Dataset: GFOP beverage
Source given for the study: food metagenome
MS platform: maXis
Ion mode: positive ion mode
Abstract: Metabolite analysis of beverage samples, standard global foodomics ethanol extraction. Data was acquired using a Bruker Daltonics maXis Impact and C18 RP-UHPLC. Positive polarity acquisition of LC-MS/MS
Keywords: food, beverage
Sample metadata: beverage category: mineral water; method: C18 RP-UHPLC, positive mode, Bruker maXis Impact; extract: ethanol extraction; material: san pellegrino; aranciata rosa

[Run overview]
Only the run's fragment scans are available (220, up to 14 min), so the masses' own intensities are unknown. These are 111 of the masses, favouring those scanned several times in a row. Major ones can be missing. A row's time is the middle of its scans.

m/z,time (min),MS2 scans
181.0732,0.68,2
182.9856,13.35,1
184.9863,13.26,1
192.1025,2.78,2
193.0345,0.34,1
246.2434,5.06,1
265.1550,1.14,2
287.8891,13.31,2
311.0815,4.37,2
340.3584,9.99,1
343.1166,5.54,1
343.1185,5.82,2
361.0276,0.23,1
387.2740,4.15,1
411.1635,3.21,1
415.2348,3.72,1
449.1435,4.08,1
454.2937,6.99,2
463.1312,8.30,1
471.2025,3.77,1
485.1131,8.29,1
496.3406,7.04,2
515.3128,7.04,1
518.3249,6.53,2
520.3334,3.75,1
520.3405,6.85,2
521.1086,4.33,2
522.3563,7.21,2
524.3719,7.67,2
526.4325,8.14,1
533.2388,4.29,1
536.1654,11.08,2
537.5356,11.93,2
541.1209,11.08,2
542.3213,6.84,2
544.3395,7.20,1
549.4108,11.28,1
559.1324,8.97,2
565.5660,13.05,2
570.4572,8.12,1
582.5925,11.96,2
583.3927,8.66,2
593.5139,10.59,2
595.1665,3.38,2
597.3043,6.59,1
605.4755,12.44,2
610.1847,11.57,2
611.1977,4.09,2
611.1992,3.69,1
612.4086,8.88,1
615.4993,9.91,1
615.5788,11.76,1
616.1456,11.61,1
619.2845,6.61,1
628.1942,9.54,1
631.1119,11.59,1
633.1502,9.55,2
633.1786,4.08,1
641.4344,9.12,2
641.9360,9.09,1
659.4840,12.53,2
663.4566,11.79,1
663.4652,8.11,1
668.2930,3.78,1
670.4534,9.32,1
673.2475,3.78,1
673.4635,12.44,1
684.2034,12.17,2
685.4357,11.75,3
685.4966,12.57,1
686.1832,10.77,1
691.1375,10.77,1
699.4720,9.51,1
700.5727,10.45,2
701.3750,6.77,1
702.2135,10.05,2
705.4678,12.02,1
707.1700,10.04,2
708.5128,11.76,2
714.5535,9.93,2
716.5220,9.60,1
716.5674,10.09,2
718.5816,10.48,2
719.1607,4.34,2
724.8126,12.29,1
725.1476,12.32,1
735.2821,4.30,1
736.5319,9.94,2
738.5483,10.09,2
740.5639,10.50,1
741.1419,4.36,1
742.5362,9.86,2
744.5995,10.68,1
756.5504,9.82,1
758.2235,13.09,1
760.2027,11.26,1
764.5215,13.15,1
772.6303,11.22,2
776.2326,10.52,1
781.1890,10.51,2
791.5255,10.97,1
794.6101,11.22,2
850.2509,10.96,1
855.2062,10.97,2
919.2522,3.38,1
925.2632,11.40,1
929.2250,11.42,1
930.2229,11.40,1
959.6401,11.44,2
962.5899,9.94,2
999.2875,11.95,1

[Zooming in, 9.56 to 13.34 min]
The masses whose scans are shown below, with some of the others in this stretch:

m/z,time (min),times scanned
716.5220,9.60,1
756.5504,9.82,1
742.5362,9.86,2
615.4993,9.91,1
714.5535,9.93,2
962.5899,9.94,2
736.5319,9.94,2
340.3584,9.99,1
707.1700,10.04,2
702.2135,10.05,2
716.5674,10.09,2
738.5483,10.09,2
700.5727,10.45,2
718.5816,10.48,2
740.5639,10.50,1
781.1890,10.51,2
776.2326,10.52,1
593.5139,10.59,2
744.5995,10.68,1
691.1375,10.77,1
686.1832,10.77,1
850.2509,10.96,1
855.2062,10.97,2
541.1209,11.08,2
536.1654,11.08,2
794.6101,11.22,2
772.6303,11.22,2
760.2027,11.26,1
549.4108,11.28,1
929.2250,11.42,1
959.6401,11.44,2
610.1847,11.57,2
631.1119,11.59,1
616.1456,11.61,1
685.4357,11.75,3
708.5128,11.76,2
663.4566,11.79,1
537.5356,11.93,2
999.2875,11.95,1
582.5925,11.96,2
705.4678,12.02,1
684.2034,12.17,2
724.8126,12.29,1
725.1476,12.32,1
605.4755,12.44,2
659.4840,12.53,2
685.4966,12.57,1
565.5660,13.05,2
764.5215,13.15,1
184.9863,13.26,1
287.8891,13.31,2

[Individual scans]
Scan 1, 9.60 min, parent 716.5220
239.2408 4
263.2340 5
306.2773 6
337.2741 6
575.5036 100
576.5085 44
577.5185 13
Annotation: Fragments are those of a phosphatidylethanolamine. Mass fits PE 34:2, C39H74NO8P, as [M+H]+. Sum composition; the individual chains are not resolved.
Annotated peaks:
577.5185 C37H69O4+
575.5036 C37H67O4+
337.2741 C21H37O3+

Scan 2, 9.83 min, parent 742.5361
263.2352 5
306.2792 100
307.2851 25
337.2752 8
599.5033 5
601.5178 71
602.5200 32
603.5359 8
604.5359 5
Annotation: Lipid: PE 36:3 (C41H76NO8P, [M+H]+). Sum composition; the individual chains are not resolved.
Annotated peaks:
603.5359 C39H71O4+
601.5178 C39H69O4+
599.5033 C39H67O4+
337.2752 C21H37O3+
306.2792 C20H36NO+

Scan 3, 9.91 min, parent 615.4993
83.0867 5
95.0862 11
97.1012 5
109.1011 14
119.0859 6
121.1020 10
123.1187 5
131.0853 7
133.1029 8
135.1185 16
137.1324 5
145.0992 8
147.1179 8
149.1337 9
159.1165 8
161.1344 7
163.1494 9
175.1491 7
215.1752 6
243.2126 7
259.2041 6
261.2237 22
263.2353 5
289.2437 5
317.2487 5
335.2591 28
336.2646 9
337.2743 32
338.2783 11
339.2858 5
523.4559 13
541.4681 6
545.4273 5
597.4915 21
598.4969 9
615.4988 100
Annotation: Ion formula probably C39H67O5+.
Annotated peaks:
615.4988 precursor
597.4915 C39H65O4+ loss of H2O
337.2743 C21H37O3+
335.2591 C21H35O3+
317.2487 C21H33O2+
175.1491 C13H19+
163.1494 C12H19+
159.1165 C12H15+
149.1337 C11H17+
147.1179 C11H15+
137.1324 C10H17+
131.0853 C10H11+
121.1020 C9H13+
119.0859 C9H11+
109.1011 C8H13+
97.1012 C7H13+
95.0862 C7H11+

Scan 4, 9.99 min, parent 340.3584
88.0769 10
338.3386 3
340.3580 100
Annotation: Composition C22H46NO+; not identified further. A better scan would help confirm this.

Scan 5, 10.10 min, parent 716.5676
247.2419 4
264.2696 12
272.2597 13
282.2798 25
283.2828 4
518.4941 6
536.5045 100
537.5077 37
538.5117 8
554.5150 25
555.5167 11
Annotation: C40H78NO9+; most likely C40H77NO9 as [M+H]+. No structure assigned. Likely class: Sphingolipids.
Annotated peaks:
554.5150 C34H68NO4+
536.5045 C34H66NO3+
518.4941 C34H64NO2+
282.2798 C18H36NO+
272.2597 C16H34NO2+
264.2696 C18H34N+
247.2419 C18H31+

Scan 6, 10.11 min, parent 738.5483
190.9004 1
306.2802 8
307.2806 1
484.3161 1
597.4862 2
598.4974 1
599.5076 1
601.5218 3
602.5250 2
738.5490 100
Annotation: Appears at about the same time as scan 5, and together they fit one molecule, C40H77NO9, as [M+H]+ there and [M+Na]+ here. [M+Na]+ of HexCer 34:1;O3, C40H77NO9. Another ion of the same compound would help confirm this.
Annotated peaks:
738.5490 precursor
601.5218 C39H69O4+
598.4974 C39H66O4+•
306.2802 C20H36NO+

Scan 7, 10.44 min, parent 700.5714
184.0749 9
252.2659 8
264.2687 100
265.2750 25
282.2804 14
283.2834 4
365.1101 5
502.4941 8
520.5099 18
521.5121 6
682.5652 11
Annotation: [M+H]+ of HexCer 18:1;O2/16:0, C40H77NO8 (rule-based lipid annotation).
Annotated peaks:
682.5652 C40H76NO7+ loss of H2O
520.5099 C34H66NO2+
282.2804 C18H36NO+
264.2687 C18H34N+

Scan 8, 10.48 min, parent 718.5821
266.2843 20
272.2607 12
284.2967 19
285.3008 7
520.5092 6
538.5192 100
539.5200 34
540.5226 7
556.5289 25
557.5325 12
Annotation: Probably HexCer 34:0;O3, C40H79NO9, as [M+H]+.
Annotated peaks:
556.5289 C34H70NO4+
538.5192 C34H68NO3+
520.5092 C34H66NO2+
266.2843 C18H36N+

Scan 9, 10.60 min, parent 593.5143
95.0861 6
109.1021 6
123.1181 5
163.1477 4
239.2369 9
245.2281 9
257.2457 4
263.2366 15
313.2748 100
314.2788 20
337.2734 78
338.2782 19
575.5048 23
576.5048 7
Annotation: Ion formula probably C37H69O5+.
Annotated peaks:
575.5048 C37H67O4+ loss of H2O
337.2734 C21H37O3+
313.2748 C19H37O3+
263.2366 C18H31O+
239.2369 C16H31O+
163.1477 C12H19+
123.1181 C9H15+
109.1021 C8H13+
95.0861 C7H11+

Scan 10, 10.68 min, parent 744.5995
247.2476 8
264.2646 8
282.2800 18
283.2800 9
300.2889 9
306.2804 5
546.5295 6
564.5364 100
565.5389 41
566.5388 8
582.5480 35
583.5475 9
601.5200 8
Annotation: [M+H]+ of HexCer 36:1;O3, C42H81NO9.
Annotated peaks:
601.5200 C39H69O4+
583.5475 C40H71O2+
582.5480 C36H72NO4+
564.5364 C36H70NO3+
306.2804 C20H36NO+
282.2800 C18H36NO+

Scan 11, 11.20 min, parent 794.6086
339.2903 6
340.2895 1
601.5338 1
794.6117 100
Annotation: A weak lead: HexCer 38:1;O3, C44H85NO9, [M+Na]+. Another ion of the same compound would help confirm this.
Annotated peaks:
794.6117 precursor
339.2903 C21H39O3+

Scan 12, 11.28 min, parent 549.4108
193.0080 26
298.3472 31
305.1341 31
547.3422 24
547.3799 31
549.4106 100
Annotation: Ion formula probably C31H58NaO6+. A better scan would help confirm this. Some main peaks are unassigned, so the spectrum may be mixed.

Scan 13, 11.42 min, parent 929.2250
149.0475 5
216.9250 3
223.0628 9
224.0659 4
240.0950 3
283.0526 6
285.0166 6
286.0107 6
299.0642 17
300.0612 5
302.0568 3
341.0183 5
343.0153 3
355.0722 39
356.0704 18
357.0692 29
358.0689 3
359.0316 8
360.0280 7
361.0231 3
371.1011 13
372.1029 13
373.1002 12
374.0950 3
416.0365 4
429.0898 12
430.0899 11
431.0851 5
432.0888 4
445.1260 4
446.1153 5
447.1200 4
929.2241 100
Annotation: Likely siloxane background ion.

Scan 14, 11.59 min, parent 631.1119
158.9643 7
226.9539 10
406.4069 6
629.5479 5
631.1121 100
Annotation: Likely inorganic or metal-containing ion.

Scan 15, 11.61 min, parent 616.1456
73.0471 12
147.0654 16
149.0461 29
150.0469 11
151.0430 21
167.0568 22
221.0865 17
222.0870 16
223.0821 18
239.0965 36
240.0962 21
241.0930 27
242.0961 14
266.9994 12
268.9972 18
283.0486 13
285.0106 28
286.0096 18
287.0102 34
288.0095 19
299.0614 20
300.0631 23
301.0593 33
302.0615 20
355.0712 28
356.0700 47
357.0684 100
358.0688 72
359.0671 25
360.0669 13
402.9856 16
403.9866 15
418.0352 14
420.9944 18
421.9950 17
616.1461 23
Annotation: Low-mass fragments fit 167.0568 C6H7N4O2+, 149.0461 C6H5N4O+.

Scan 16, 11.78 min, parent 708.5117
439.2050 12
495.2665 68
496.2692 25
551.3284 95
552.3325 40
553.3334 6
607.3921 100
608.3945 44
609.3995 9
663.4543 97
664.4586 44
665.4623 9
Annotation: Formula candidates: C46H66N3O3+ 0.13. Precursor loses C2H7N to 663.4543.

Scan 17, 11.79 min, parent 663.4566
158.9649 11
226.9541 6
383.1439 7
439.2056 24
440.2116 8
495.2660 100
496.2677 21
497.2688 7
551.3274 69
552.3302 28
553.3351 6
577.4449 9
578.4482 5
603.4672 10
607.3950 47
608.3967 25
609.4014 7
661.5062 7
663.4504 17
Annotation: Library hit: Tris(2,4-di-tert-butylphenyl)phosphate; C42H63O4P; [M+H]+; CC(C)(C)c1ccc(OP(=O)(Oc2ccc(C(C)(C)C)cc2C(C)(C)C)Oc2ccc(C(C)(C)C)cc2C(C)(C)C)c(C(C)(C)C)c1. Regioisomers cannot be ruled out by MS2. Belongs to Organic acids and derivatives > Organic phosphoric acids and derivatives.
Annotated peaks:
663.4504 precursor
607.3950 C38H56O4P+ loss of C4H8
551.3274 C34H48O4P+
495.2660 C30H40O4P+
439.2056 C26H32O4P+

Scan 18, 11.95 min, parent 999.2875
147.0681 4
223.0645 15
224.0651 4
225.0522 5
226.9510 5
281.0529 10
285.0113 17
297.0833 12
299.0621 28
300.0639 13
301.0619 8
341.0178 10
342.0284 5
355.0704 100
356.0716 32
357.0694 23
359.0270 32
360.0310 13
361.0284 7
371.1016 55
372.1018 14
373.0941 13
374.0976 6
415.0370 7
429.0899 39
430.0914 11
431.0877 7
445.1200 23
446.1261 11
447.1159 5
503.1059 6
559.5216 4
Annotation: Likely siloxane background ion.

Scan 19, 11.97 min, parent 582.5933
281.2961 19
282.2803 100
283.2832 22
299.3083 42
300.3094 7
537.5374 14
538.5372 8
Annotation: [M+NH4]+ of C36H72N2O2; probably N-[2-(hexadecanoylamino)ethyl]octadecanamide, CCCCCCCCCCCCCCCCCC(=O)NCCNC(=O)CCCCCCCCCCCCCCC or a near isomer.
Annotated peaks:
537.5374 C34H69N2O2+ loss of C2H7N
282.2803 C18H36NO+
281.2961 C18H37N2+

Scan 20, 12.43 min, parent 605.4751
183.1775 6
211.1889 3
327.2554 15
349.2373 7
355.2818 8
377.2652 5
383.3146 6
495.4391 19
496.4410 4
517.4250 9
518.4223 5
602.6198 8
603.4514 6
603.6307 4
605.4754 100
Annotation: Ion formula probably C35H66NaO6+.

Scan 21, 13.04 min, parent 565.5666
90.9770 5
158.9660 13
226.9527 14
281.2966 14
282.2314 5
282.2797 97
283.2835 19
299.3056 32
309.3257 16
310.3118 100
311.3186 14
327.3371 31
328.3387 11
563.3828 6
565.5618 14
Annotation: C36H73N2O2+; most likely C36H72N2O2 as [M+H]+. No structure assigned.
Annotated peaks:
565.5618 precursor
327.3371 C20H43N2O+
310.3118 C20H40NO+
309.3257 C20H41N2+
299.3056 C18H39N2O+
282.2797 C18H36NO+
281.2966 C18H37N2+
Structure candidates for C36H72N2O2 [M+H]+, most likely first:
N-[2-(hexadecanoylamino)ethyl]octadecanamide, CCCCCCCCCCCCCCCCCC(=O)NCCNC(=O)CCCCCCCCCCCCCCC: 0.60
something else: 0.40

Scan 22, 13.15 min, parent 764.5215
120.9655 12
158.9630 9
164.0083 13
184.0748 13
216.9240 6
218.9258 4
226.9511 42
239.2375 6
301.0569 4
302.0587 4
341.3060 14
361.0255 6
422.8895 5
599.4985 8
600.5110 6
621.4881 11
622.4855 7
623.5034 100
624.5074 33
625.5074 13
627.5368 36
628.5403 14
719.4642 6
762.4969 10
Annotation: Composition C43H75NO8P+; not identified further.

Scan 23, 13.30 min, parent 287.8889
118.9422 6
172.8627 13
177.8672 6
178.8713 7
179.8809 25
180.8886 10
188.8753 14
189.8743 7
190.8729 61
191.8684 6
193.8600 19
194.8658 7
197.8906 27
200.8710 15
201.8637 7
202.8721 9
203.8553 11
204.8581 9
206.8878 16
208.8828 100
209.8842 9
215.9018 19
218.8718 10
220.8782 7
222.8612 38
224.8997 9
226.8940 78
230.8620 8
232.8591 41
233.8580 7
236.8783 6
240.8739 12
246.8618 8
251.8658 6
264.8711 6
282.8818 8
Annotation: Likely inorganic or metal-containing ion.

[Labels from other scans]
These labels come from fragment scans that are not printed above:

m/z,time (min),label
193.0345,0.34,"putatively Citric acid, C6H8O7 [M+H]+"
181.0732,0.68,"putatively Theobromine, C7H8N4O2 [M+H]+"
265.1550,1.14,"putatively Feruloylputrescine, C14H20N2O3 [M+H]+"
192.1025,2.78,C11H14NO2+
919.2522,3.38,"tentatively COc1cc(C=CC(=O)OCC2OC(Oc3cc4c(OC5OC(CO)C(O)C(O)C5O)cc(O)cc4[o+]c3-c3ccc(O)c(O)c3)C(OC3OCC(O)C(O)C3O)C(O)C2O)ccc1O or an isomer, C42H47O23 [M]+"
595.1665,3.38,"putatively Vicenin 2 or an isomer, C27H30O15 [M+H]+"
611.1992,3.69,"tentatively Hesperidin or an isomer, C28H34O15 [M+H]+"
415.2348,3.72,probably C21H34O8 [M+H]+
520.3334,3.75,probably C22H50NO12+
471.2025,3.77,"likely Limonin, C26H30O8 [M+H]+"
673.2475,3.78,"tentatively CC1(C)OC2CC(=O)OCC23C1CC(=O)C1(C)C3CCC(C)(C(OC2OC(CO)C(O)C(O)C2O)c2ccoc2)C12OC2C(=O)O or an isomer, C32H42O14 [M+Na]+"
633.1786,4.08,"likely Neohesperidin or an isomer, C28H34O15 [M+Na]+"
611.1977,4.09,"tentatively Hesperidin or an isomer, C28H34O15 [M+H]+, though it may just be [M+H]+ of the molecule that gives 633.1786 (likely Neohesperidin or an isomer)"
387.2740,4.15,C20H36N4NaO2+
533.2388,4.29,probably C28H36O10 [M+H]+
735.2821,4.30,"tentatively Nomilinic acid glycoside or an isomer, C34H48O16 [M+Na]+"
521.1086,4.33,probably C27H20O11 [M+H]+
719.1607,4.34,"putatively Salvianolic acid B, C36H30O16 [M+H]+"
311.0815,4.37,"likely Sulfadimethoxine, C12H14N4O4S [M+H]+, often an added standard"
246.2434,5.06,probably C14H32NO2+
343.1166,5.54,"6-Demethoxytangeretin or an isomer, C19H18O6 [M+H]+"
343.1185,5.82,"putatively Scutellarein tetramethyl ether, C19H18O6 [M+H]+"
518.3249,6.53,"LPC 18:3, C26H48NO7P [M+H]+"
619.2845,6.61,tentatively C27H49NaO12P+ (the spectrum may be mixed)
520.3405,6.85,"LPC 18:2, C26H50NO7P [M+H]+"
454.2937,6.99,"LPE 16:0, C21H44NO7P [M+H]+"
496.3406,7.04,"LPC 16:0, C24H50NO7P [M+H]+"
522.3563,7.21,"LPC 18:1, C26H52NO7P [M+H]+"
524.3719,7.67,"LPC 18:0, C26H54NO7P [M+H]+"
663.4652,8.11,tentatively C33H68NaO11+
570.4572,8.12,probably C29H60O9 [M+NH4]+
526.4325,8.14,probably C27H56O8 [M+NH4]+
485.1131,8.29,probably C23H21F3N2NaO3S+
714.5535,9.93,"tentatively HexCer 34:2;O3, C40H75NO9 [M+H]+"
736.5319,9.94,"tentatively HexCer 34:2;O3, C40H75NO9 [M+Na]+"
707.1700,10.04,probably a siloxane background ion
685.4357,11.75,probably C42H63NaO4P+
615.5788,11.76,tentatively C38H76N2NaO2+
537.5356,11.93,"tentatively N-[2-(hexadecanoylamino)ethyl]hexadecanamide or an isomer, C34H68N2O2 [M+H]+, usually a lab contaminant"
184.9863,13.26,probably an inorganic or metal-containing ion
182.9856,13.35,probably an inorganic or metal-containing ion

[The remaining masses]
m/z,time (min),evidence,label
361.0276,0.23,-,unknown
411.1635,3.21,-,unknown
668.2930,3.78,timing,probably [M+NH4]+ of the molecule that gives 673.2475 (C32H42O14)
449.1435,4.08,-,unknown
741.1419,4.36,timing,probably [M+Na]+ of the molecule that gives 719.1607 (putatively Salvianolic acid B)
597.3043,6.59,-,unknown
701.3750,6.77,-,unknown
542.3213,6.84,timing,probably [M+Na]+ of the molecule that gives 520.3405 (LPC 18:2)
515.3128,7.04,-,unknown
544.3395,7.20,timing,probably [M+Na]+ of the molecule that gives 522.3563 (LPC 18:1)
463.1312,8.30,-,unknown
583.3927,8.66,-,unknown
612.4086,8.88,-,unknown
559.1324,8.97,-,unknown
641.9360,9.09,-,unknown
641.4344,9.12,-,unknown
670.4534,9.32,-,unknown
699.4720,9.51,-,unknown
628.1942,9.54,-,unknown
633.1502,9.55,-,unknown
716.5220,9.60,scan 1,"PE 34:2, C39H74NO8P [M+H]+"
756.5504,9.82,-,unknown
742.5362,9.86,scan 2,"PE 36:3, C41H76NO8P [M+H]+"
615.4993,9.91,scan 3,tentatively C39H67O5+
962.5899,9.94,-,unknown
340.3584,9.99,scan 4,probably C22H46NO+
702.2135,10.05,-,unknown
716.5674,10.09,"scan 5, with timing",probably [M+H]+ of the molecule that gives 738.5483 (likely HexCer 34:1;O3)
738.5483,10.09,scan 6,"likely HexCer 34:1;O3, C40H77NO9 [M+Na]+"
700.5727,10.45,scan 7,"HexCer 18:1;O2/16:0, C40H77NO8 [M+H]+"
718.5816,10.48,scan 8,"likely HexCer 34:0;O3, C40H79NO9 [M+H]+"
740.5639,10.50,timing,probably [M+Na]+ of the molecule that gives 718.5816 (likely HexCer 34:0;O3)
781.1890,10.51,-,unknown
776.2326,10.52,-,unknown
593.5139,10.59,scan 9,tentatively C37H69O5+
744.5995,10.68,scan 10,"HexCer 36:1;O3, C42H81NO9 [M+H]+"
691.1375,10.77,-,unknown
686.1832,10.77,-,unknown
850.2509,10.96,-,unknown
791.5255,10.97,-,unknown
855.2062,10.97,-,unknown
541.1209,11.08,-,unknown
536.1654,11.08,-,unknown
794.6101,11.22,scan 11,"tentatively HexCer 38:1;O3, C44H85NO9 [M+Na]+"
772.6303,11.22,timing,probably [M+H]+ of the molecule that gives 794.6101 (tentatively HexCer 38:1;O3)
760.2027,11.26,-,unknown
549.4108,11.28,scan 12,tentatively C31H58NaO6+ (the spectrum may be mixed)
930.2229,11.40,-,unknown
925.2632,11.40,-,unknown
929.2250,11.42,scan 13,probably a siloxane background ion
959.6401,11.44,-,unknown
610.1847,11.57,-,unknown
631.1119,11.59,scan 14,probably an inorganic or metal-containing ion
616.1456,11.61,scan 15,unknown
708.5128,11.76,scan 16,unknown
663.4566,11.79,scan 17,"putatively Tris(2,4-di-tert-butylphenyl)phosphate, C42H63O4P [M+H]+, usually a lab contaminant"
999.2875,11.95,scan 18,probably a siloxane background ion
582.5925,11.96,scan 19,"likely N-[2-(hexadecanoylamino)ethyl]octadecanamide or an isomer, C36H72N2O2 [M+NH4]+, usually a lab contaminant"
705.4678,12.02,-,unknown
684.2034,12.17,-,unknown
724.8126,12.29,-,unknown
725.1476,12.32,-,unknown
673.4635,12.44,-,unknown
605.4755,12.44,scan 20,tentatively C35H66NaO6+
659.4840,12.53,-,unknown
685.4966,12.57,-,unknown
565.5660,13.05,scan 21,probably C36H72N2O2 [M+H]+
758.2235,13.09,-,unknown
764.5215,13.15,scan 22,probably C43H75NO8P+
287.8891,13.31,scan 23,probably an inorganic or metal-containing ion

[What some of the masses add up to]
- At 3.78 min, 2 masses probably come from one molecule, tentatively CC1(C)OC2CC(=O)OCC23C1CC(=O)C1(C)C3CCC(C)(C(OC2OC(CO)C(O)C(O)C2O)c2ccoc2)C12OC2C(=O)O or an isomer (C32H42O14): 673.2475 [M+Na]+ and 668.2930 [M+NH4]+.
- At 4.34 min, 2 masses probably come from one molecule, putatively Salvianolic acid B (C36H30O16): 719.1607 [M+H]+ and 741.1419 [M+Na]+.
- At 6.85 min, 2 masses probably come from one molecule, LPC 18:2 (C26H50NO7P): 520.3405 [M+H]+ and 542.3213 [M+Na]+.
- At 7.21 min, 2 masses probably come from one molecule, LPC 18:1 (C26H52NO7P): 522.3563 [M+H]+ and 544.3395 [M+Na]+.
- At 10.09 min, 2 masses probably come from one molecule, likely HexCer 34:1;O3 (C40H77NO9): 738.5483 [M+Na]+ and 716.5674 [M+H]+.
- At 10.48 min, 2 masses probably come from one molecule, likely HexCer 34:0;O3 (C40H79NO9): 718.5816 [M+H]+ and 740.5639 [M+Na]+.
- At 11.22 min, 2 masses probably come from one molecule, tentatively HexCer 38:1;O3 (C44H85NO9): 794.6101 [M+Na]+ and 772.6303 [M+H]+.